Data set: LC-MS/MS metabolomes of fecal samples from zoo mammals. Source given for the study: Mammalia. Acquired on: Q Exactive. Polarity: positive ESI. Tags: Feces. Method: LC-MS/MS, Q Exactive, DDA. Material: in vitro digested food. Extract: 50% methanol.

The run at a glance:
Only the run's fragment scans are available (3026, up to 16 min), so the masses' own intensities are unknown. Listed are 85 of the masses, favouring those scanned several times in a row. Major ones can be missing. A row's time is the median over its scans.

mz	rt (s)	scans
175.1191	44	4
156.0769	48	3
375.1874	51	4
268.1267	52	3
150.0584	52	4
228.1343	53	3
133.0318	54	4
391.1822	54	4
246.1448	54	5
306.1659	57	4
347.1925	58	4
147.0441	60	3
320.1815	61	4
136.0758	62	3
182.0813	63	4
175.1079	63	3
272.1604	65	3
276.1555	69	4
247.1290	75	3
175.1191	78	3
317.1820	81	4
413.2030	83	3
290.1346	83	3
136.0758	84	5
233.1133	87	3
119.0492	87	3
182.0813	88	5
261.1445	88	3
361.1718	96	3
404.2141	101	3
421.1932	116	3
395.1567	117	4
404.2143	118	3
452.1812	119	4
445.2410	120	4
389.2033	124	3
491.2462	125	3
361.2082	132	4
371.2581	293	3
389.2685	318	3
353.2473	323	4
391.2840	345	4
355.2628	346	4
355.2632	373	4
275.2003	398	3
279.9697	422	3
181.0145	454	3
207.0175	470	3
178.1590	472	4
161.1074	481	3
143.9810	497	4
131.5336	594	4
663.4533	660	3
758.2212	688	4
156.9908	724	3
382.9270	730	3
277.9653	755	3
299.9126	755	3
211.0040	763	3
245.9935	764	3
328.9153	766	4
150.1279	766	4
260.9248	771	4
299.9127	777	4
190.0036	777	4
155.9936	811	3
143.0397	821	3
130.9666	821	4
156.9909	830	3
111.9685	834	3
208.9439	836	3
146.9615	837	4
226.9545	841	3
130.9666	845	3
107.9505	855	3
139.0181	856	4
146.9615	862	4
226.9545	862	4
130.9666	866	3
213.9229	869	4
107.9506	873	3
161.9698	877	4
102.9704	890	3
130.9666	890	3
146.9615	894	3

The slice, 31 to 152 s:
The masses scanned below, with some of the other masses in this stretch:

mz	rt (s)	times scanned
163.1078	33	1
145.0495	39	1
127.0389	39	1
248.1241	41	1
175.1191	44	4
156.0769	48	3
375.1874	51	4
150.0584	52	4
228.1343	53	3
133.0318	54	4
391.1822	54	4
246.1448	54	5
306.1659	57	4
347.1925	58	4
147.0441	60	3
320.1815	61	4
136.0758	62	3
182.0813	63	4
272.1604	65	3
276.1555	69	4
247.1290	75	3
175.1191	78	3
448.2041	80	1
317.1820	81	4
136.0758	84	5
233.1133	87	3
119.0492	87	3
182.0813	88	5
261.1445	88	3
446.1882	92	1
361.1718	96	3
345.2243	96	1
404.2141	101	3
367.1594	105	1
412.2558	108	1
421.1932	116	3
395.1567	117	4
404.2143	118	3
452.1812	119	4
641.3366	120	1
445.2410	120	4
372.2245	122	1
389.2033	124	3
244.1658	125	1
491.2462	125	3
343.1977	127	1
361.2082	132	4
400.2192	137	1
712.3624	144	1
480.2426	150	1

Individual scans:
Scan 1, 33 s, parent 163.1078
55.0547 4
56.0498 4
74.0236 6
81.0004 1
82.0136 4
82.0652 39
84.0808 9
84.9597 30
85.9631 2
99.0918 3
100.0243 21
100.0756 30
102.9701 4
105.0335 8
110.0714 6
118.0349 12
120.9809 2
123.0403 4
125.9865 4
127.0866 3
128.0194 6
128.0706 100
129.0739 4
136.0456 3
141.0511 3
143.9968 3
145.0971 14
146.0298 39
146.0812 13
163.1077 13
Likely formula C6H14N2O3 ([M+H]+, ion C6H15N2O3+). Confidence 0.97. Class: Carboxylic acids and derivatives.
Candidates for C6H14N2O3 [M+H]+, with the chance of each:
  5-hydroxylysine, NCC(O)CCC(N)C(=O)O 0.37
  2,6-diamino-6-hydroxyhexanoic acid, NC(O)CCCC(N)C(=O)O 0.05
  none of these 0.58
Assigned peaks:
  55.0547 C4H7+
  74.0236 C2H4NO2+ (loss of C4H11NO)
  82.0652 C5H8N+
  84.0808 C5H10N+ (loss of CH5NO3)
  100.0756 C5H10NO+ (loss of CH5NO2)
  128.0706 C6H10NO2+ (loss of H2O + NH3)
  145.0971 C6H13N2O2+ (loss of H2O)
  146.0812 C6H12NO3+ (loss of NH3)
  163.1077 C6H15N2O3+ (precursor)

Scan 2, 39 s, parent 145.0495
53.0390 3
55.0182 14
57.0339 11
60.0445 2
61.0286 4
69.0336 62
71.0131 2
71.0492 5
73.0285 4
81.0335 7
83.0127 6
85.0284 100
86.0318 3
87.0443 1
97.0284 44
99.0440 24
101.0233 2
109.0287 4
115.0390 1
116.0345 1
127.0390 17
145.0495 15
Ion formula C6H9O4+; adduct and structure open. Confidence 1.00.
Assigned peaks:
  55.0182 C3H3O+ (loss of C3H6O3)
  57.0339 C3H5O+ (loss of C3H4O3)
  69.0336 C4H5O+ (loss of C2H4O3)
  71.0492 C4H7O+ (loss of C2H2O3)
  73.0285 C3H5O2+ (loss of C3H4O2)
  81.0335 C5H5O+ (loss of CH2O2 + H2O)
  83.0127 C4H3O2+ (loss of C2H6O2)
  85.0284 C4H5O2+ (loss of C2H4O2)
  97.0284 C5H5O2+ (loss of CH4O2)
  99.0440 C5H7O2+ (loss of CH2O2)
  127.0390 C6H7O3+ (loss of H2O)
  145.0495 C6H9O4+ (precursor)

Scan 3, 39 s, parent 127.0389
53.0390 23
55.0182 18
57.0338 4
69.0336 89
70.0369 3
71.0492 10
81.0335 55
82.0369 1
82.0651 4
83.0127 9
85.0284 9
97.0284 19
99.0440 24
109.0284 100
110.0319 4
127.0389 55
Ion formula C6H7O3+; adduct and structure open. Confidence 1.00.
Assigned peaks:
  53.0390 C4H5+ (loss of C2H2O3)
  55.0182 C3H3O+ (loss of C3H4O2)
  57.0338 C3H5O+ (loss of C3H2O2)
  69.0336 C4H5O+ (loss of C2H2O2)
  71.0492 C4H7O+ (loss of C2O2)
  81.0335 C5H5O+ (loss of CH2O2)
  83.0127 C4H3O2+ (loss of C2H4O)
  85.0284 C4H5O2+ (loss of C2H2O)
  97.0284 C5H5O2+ (loss of CH2O)
  99.0440 C5H7O2+ (loss of CO)
  109.0284 C6H5O2+ (loss of H2O)
  127.0389 C6H7O3+ (precursor)

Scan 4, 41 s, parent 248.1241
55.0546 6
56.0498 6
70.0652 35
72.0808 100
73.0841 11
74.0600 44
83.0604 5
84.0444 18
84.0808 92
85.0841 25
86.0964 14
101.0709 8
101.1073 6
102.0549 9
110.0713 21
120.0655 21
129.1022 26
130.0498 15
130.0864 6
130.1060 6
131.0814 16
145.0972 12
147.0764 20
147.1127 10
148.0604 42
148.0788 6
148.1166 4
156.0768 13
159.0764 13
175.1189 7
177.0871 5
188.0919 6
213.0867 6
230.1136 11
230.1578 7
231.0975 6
Likely formula C9H17N3O5 ([M+H]+, ion C9H18N3O5+). Confidence 0.99.
Candidates for C9H17N3O5 [M+H]+, with the chance of each:
  Gly-Ala-Thr, CC(NC(=O)CN)C(=O)NC(C(=O)O)C(C)O 0.10
  none of these 0.90
Assigned peaks:
  55.0546 C4H7+
  56.0498 C3H6N+
  70.0652 C4H8N+
  72.0808 C4H10N+
  74.0600 C3H8NO+
  83.0604 C4H7N2+
  84.0444 C4H6NO+
  84.0808 C5H10N+
  86.0964 C5H12N+
  101.0709 C4H9N2O+
  101.1073 C5H13N2+
  102.0549 C4H8NO2+
  110.0713 C5H8N3+
  120.0655 C4H10NO3+
  129.1022 C6H13N2O+
  130.0498 C5H8NO3+
  130.0864 C6H12NO2+
  131.0814 C5H11N2O2+
  145.0972 C6H13N2O2+
  147.0764 C5H11N2O3+
  147.1127 C6H15N2O2+
  148.0604 C5H10NO4+
  156.0768 C6H10N3O2+ (loss of C3H8O3)
  159.0764 C6H11N2O3+ (loss of C3H7NO2)
  177.0871 C6H13N2O4+ (loss of C3H5NO)
  188.0919 C8H14NO4+ (loss of CH4N2O)
  213.0867 C9H13N2O4+ (loss of H2O + NH3)
  230.1136 C9H16N3O4+ (loss of H2O)
  231.0975 C9H15N2O5+ (loss of NH3)

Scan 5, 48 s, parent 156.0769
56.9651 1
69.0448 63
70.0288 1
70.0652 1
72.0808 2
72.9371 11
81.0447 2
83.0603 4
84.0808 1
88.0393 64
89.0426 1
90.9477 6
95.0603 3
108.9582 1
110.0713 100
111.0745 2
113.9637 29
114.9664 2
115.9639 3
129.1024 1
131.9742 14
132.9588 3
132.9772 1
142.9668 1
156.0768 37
[M+H]+ of C6H9N3O2. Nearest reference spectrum 3-(1-Pyrazolyl)-alanine, OC(=O)C(N)Cn1cccn1; the fit is partial, so an isomer is as likely. Class: Organic acids and derivatives / Carboxylic acids and derivatives.
Assigned peaks:
  69.0448 C3H5N2+ (loss of C3H5NO2)
  70.0288 C3H4NO+ (loss of C3H6N2O)
  81.0447 C4H5N2+ (loss of C2H5NO2)
  83.0603 C4H7N2+ (loss of C2H3NO2)
  84.0808 C5H10N+ (loss of CN2O2)
  88.0393 C3H6NO2+ (loss of C3H4N2)
  110.0713 C5H8N3+ (loss of CH2O2)
  156.0768 C6H10N3O2+ (precursor)

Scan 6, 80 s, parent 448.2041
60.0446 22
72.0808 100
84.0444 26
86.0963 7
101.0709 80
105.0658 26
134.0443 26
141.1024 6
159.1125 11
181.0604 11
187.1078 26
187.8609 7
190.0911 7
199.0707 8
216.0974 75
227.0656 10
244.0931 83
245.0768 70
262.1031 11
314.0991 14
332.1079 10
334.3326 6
Likely formula C17H29N5O9 ([M+H]+, ion C17H30N5O9+). Confidence 1.00. Class: Carboxylic acids and derivatives.
Candidates for C17H29N5O9 [M+H]+, with the chance of each:
  CC(C)C(N)C(=O)NC(CO)C(=O)NC(CCC(N)=O)C(=O)NC(CC(=O)O)C(=O)O (in silico) 0.15
  none of these 0.85
Assigned peaks:
  60.0446 C2H6NO+
  72.0808 C4H10N+
  84.0444 C4H6NO+
  86.0963 C5H12N+
  101.0709 C4H9N2O+
  105.0658 C3H9N2O2+
  134.0443 C4H8NO4+
  141.1024 C7H13N2O+
  159.1125 C7H15N2O2+
  181.0604 C8H9N2O3+
  187.1078 C8H15N2O3+
  199.0707 C8H11N2O4+
  216.0974 C8H14N3O4+
  227.0656 C9H11N2O5+
  244.0931 C9H14N3O5+
  245.0768 C9H13N2O6+
  262.1031 C9H16N3O6+
  314.0991 C12H16N3O7+
  332.1079 C12H18N3O8+

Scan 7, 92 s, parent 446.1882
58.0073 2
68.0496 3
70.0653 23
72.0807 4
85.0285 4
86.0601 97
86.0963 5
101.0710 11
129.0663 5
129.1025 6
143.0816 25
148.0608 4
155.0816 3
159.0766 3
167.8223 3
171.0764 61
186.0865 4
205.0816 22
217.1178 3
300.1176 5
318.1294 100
Likely formula C17H27N5O9 ([M+H]+, ion C17H28N5O9+). Confidence 1.00.
Candidates for C17H27N5O9 [M+H]+, with the chance of each:
  CC(NC(=O)CN)C(=O)N1CC(O)CC1C(=O)NCC(=O)NC(CCC(=O)O)C(=O)O (in silico) 0.11
  none of these 0.89
Assigned peaks:
  70.0653 C4H8N+
  86.0601 C4H8NO+
  86.0963 C5H12N+
  101.0710 C4H9N2O+
  129.0663 C5H9N2O2+
  129.1025 C6H13N2O+
  143.0816 C6H11N2O2+
  171.0764 C7H11N2O3+
  186.0865 C7H12N3O3+
  205.0816 C7H13N2O5+
  318.1294 C12H20N3O7+

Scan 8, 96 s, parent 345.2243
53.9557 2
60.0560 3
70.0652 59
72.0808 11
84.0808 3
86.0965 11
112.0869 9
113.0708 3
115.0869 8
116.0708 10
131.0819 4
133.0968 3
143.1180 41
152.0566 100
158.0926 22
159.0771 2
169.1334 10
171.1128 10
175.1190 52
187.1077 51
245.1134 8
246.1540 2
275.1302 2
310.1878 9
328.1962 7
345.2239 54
Likely formula C14H28N6O4 ([M+H]+, ion C14H29N6O4+). Confidence 0.99. Class: Polypeptides.
Assigned peaks:
  70.0652 C4H8N+
  72.0808 C4H10N+
  86.0965 C5H12N+
  112.0869 C5H10N3+
  115.0869 C5H11N2O+
  116.0708 C5H10NO2+
  143.1180 C7H15N2O+
  152.0566 C5H6N5O+
  158.0926 C6H12N3O2+
  169.1334 C9H17N2O+
  171.1128 C8H15N2O2+
  175.1190 C6H15N4O2+
  187.1077 C8H15N2O3+
  310.1878 C14H24N5O3+ (loss of H2O + NH3)
  345.2239 C14H29N6O4+ (precursor)

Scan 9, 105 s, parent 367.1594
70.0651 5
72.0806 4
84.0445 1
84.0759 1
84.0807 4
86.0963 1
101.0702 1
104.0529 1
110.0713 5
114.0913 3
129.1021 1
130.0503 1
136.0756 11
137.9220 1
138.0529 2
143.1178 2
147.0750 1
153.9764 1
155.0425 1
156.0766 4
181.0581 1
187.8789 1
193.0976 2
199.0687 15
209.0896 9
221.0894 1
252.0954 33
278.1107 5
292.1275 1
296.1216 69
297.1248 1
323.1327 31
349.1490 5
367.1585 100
Likely formula C14H24N4O6 ([M+Na]+, ion C14H24N4NaO6+). Confidence 0.99.
Candidates for C14H24N4O6 [M+Na]+, with the chance of each:
  CC(NC(=O)C1CCCN1C(=O)C(NC(=O)CN)C(C)O)C(=O)O (in silico) 0.08
  CC(NC(=O)C1CCCN1C(=O)CNC(=O)C(N)C(C)O)C(=O)O (in silico) 0.05
  none of these 0.87
Assigned peaks:
  70.0651 C4H8N+
  72.0806 C4H10N+
  84.0807 C5H10N+
  110.0713 C5H8N3+
  114.0913 C6H12NO+
  136.0756 C8H10NO+
  156.0766 C6H10N3O2+
  199.0687 C6H12N2NaO4+
  209.0896 C8H14N2NaO3+
  252.0954 C9H15N3NaO4+
  278.1107 C11H17N3NaO4+ (loss of C3H7NO2)
  296.1216 C11H19N3NaO5+ (loss of C3H5NO)
  323.1327 C12H20N4NaO5+ (loss of C2H4O)
  349.1490 C14H22N4NaO5+ (loss of H2O)
  367.1585 C14H24N4NaO6+ (precursor)

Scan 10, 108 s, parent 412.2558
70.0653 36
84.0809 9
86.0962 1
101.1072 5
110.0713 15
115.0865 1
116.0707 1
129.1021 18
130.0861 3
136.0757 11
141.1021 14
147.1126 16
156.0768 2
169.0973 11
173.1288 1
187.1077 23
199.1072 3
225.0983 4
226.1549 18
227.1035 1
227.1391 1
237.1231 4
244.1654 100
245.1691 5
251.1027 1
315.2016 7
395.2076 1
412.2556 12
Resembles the [M+H]+ spectrum of prolylprolyllysine (NCCCCC(NC(=O)C1CCCN1C(=O)C1CCCN1)C(=O)O, m/z 341.2183); the precursor differs by +C3H5NO. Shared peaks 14, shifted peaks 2. Formula C19H33N5O5, [M+H]+. The formula is firmer than the structure.
Assigned peaks:
  70.0653 C4H8N+
  84.0809 C5H10N+
  86.0962 C5H12N+
  101.1072 C5H13N2+
  110.0713 C5H8N3+
  116.0707 C5H10NO2+
  129.1021 C6H13N2O+
  130.0861 C6H12NO2+
  136.0757 C8H10NO+
  141.1021 C7H13N2O+
  147.1126 C6H15N2O2+
  156.0768 C6H10N3O2+
  169.0973 C8H13N2O2+
  187.1077 C8H15N2O3+
  226.1549 C11H20N3O2+
  227.1391 C11H19N2O3+
  244.1654 C11H22N3O3+
  412.2556 C19H34N5O5+ (precursor)

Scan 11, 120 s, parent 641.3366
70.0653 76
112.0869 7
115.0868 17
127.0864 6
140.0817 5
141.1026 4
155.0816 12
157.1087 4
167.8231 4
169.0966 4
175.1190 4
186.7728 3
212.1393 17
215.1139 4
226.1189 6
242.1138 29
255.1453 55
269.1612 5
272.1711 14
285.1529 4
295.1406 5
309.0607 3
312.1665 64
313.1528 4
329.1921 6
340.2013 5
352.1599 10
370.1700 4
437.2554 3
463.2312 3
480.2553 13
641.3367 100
Likely formula C26H44N10O9 ([M+H]+, ion C26H45N10O9+). Confidence 0.90. Class: Polypeptides.
Assigned peaks:
  70.0653 C4H8N+
  112.0869 C5H10N3+
  115.0868 C5H11N2O+
  127.0864 C6H11N2O+
  140.0817 C6H10N3O+
  141.1026 C7H13N2O+
  155.0816 C7H11N2O2+
  157.1087 C6H13N4O+
  169.0966 C8H13N2O2+
  175.1190 C6H15N4O2+
  212.1393 C10H18N3O2+
  215.1139 C8H15N4O3+
  226.1189 C10H16N3O3+
  255.1453 C11H19N4O3+
  269.1612 C12H21N4O3+
  272.1711 C11H22N5O3+
  309.0607 C14H13O8+
  312.1665 C13H22N5O4+
  313.1528 C14H17N8O+
  329.1921 C12H29N2O8+
  340.2013 C20H26N3O2+
  352.1599 C14H26NO9+
  641.3367 C26H45N10O9+ (precursor)

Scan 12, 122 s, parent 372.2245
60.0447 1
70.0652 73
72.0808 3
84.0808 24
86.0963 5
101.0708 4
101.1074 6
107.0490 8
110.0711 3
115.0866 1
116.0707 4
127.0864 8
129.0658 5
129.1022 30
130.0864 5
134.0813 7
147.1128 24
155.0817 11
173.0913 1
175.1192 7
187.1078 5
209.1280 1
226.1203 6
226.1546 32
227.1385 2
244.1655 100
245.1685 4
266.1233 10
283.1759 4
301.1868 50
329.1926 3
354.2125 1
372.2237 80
Ion formula C16H30N5O5+; adduct and structure open. Confidence 1.00.
Assigned peaks:
  70.0652 C4H8N+
  84.0808 C5H10N+
  86.0963 C5H12N+
  101.1074 C5H13N2+
  107.0490 C7H7O+
  116.0707 C5H10NO2+
  127.0864 C6H11N2O+
  129.0658 C5H9N2O2+
  129.1022 C6H13N2O+
  130.0864 C6H12NO2+
  134.0813 C5H12NO3+
  147.1128 C6H15N2O2+
  155.0817 C7H11N2O2+
  175.1192 C6H15N4O2+
  187.1078 C8H15N2O3+
  226.1546 C11H20N3O2+
  244.1655 C11H22N3O3+
  283.1759 C13H23N4O3+ (loss of C3H7NO2)
  301.1868 C13H25N4O4+ (loss of C3H5NO)
  372.2237 C16H30N5O5+ (precursor)

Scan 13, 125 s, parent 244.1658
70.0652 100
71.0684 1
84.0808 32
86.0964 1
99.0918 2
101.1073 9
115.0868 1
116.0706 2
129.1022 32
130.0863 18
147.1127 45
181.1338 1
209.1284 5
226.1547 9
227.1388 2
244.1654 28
Level 3: related to the [M+H]+ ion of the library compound, CCCC=CC(=O)NC(CCCCN)C(=O)O, with +N -CH (+0.9952 Da). (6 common, 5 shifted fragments) So [M+H]+ of C11H21N3O3. Treat the relationship as a lead only.
Assigned peaks:
  70.0652 C4H8N+
  84.0808 C5H10N+
  86.0964 C5H12N+
  101.1073 C5H13N2+
  115.0868 C5H11N2O+
  129.1022 C6H13N2O+
  130.0863 C6H12NO2+
  147.1127 C6H15N2O2+ (loss of C5H7NO)
  181.1338 C10H17N2O+ (loss of CH5NO2)
  226.1547 C11H20N3O2+ (loss of H2O)
  227.1388 C11H19N2O3+ (loss of NH3)
  244.1654 C11H22N3O3+ (precursor)

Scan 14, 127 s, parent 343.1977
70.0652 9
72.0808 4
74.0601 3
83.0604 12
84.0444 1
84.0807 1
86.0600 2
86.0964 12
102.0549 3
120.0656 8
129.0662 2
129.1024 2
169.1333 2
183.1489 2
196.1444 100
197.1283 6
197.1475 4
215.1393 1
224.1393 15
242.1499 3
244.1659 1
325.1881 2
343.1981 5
Likely formula C15H26N4O5 ([M+H]+, ion C15H27N4O5+). Confidence 0.78.
Assigned peaks:
  70.0652 C4H8N+
  72.0808 C4H10N+
  83.0604 C4H7N2+
  86.0964 C5H12N+
  120.0656 C4H10NO3+
  196.1444 C10H18N3O+
  197.1283 C10H17N2O2+
  224.1393 C11H18N3O2+
  343.1981 C15H27N4O5+ (precursor)

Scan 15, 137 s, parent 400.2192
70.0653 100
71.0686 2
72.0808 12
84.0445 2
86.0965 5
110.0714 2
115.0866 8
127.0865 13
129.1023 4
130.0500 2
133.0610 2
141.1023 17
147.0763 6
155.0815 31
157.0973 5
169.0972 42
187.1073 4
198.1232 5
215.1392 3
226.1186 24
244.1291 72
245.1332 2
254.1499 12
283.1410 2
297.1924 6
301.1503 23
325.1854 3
Likely formula C17H29N5O6 ([M+H]+, ion C17H30N5O6+). Confidence 0.96. Class: Polypeptides.
Candidates for C17H29N5O6 [M+H]+, with the chance of each:
  CC(NC(=O)C1CCCN1C(=O)CNC(=O)C(N)C(C)C)C(=O)NCC(=O)O (in silico) 0.20
  none of these 0.80
Assigned peaks:
  70.0653 C4H8N+
  72.0808 C4H10N+
  86.0965 C5H12N+
  115.0866 C5H11N2O+
  127.0865 C6H11N2O+
  129.1023 C6H13N2O+
  141.1023 C7H13N2O+
  147.0763 C5H11N2O3+
  155.0815 C7H11N2O2+
  157.0973 C7H13N2O2+
  169.0972 C8H13N2O2+
  187.1073 C8H15N2O3+
  198.1232 C9H16N3O2+
  226.1186 C10H16N3O3+
  244.1291 C10H18N3O4+
  254.1499 C12H20N3O3+
  297.1924 C14H25N4O3+
  301.1503 C12H21N4O5+ (loss of C5H9NO)

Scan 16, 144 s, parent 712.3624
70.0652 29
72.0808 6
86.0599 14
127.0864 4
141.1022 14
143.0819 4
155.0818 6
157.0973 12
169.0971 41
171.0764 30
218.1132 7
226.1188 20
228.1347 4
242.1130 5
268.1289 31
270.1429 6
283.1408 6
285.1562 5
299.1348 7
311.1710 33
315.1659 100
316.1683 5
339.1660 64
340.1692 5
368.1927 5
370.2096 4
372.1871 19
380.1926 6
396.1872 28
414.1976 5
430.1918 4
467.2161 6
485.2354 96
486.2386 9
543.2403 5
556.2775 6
Formula only (level 4): C39H46FN7O5, [M+H]+.
Assigned peaks:
  70.0652 C4H8N+
  72.0808 C4H10N+
  86.0599 C4H8NO+
  141.1022 C7H13N2O+
  157.0973 C7H13N2O2+
  169.0971 C8H13N2O2+
  171.0764 C7H11N2O3+
  218.1132 C8H16N3O4+
  242.1130 C10H16N3O4+
  268.1289 C12H18N3O4+
  299.1348 C12H19N4O5+
  311.1710 C14H23N4O4+
  315.1659 C13H23N4O5+
  339.1660 C15H23N4O5+
  368.1927 C16H26N5O5+
  372.1871 C24H23FN3+
  380.1926 C17H26N5O5+
  396.1872 C26H23FN3+
  485.2354 C29H30FN4O2+
  543.2403 C31H32FN4O4+
  556.2775 C37H35FN3O+

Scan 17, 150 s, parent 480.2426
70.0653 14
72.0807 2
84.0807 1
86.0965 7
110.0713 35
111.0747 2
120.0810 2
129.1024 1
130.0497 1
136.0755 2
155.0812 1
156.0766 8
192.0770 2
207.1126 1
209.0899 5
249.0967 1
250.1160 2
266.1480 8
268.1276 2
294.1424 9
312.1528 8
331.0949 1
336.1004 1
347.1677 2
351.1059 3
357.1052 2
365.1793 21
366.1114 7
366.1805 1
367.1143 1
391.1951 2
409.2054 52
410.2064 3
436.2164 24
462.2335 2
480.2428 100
Likely formula C20H35N5O7 ([M+Na]+, ion C20H35N5NaO7+). Confidence 0.99. Class: Polypeptides.
Assigned peaks:
  70.0653 C4H8N+
  86.0965 C5H12N+
  110.0713 C5H8N3+
  156.0766 C6H10N3O2+
  209.0899 C8H14N2NaO3+
  250.1160 C10H17N3NaO3+
  266.1480 C11H21N3NaO3+
  294.1424 C12H21N3NaO4+
  312.1528 C12H23N3NaO5+
  365.1793 C15H26N4NaO5+
  391.1951 C17H28N4NaO5+ (loss of C3H7NO2)
  409.2054 C17H30N4NaO6+ (loss of C3H5NO)
  436.2164 C18H31N5NaO6+ (loss of C2H4O)
  462.2335 C20H33N5NaO6+ (loss of H2O)
  480.2428 C20H35N5NaO7+ (precursor)

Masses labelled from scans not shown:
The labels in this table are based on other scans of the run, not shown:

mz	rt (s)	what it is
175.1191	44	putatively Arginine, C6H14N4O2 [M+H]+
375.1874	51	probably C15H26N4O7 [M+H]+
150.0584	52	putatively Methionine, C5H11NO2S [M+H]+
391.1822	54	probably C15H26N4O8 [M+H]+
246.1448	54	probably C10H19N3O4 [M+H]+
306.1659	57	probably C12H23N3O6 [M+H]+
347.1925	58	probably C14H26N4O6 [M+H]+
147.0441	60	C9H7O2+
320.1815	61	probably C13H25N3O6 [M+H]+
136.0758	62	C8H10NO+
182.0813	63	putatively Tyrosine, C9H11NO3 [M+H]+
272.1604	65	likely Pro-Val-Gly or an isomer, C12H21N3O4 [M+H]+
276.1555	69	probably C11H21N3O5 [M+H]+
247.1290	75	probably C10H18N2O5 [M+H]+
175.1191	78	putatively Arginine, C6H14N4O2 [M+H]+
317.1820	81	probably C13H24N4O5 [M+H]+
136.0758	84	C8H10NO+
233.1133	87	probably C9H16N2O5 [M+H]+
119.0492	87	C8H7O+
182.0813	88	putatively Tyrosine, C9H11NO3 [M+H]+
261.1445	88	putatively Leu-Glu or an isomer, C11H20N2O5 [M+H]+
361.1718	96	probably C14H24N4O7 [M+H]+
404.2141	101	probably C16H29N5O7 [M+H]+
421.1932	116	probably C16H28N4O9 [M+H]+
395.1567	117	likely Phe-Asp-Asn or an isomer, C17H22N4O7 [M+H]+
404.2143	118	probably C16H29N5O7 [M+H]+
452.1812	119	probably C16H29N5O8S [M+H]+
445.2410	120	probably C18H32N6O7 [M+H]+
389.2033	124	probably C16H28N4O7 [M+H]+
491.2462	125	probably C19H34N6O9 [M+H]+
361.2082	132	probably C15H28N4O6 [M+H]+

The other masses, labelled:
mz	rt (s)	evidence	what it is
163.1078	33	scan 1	probably C6H14N2O3 [M+H]+
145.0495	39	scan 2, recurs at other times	C6H9O4+ (perhaps background, or a peak's tail)
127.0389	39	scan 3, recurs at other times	C6H7O3+ (perhaps background, or a peak's tail)
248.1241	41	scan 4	probably C9H17N3O5 [M+H]+
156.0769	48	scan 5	tentatively 3-(1-Pyrazolyl)-alanine or an isomer, C6H9N3O2 [M+H]+
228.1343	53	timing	probably [M+H-H2O]+ of the molecule that gives 246.1448 (C10H19N3O4)
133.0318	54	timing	probably [M+H-NH3]+ of the molecule that gives 150.0584 (putatively Methionine)
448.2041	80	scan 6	probably C17H29N5O9 [M+H]+
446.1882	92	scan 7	probably C17H27N5O9 [M+H]+
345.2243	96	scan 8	probably C14H28N6O4 [M+H]+
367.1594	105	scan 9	probably C14H24N4O6 [M+Na]+
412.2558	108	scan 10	probably C19H33N5O5 [M+H]+
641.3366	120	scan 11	probably C26H44N10O9 [M+H]+
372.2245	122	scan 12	C16H30N5O5+
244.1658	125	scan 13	probably C11H21N3O3 [M+H]+
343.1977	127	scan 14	probably C15H26N4O5 [M+H]+
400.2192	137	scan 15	probably C17H29N5O6 [M+H]+
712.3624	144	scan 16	probably C39H46FN7O5 [M+H]+
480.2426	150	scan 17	probably C20H35N5O7 [M+Na]+

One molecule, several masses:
- At 52 s, 2 masses probably come from one molecule, putatively Methionine (C5H11NO2S): 150.0584 [M+H]+ and 133.0318 [M+H-NH3]+.
- At 54 s, 2 masses probably come from one molecule, C10H19N3O4: 246.1448 [M+H]+ and 228.1343 [M+H-H2O]+.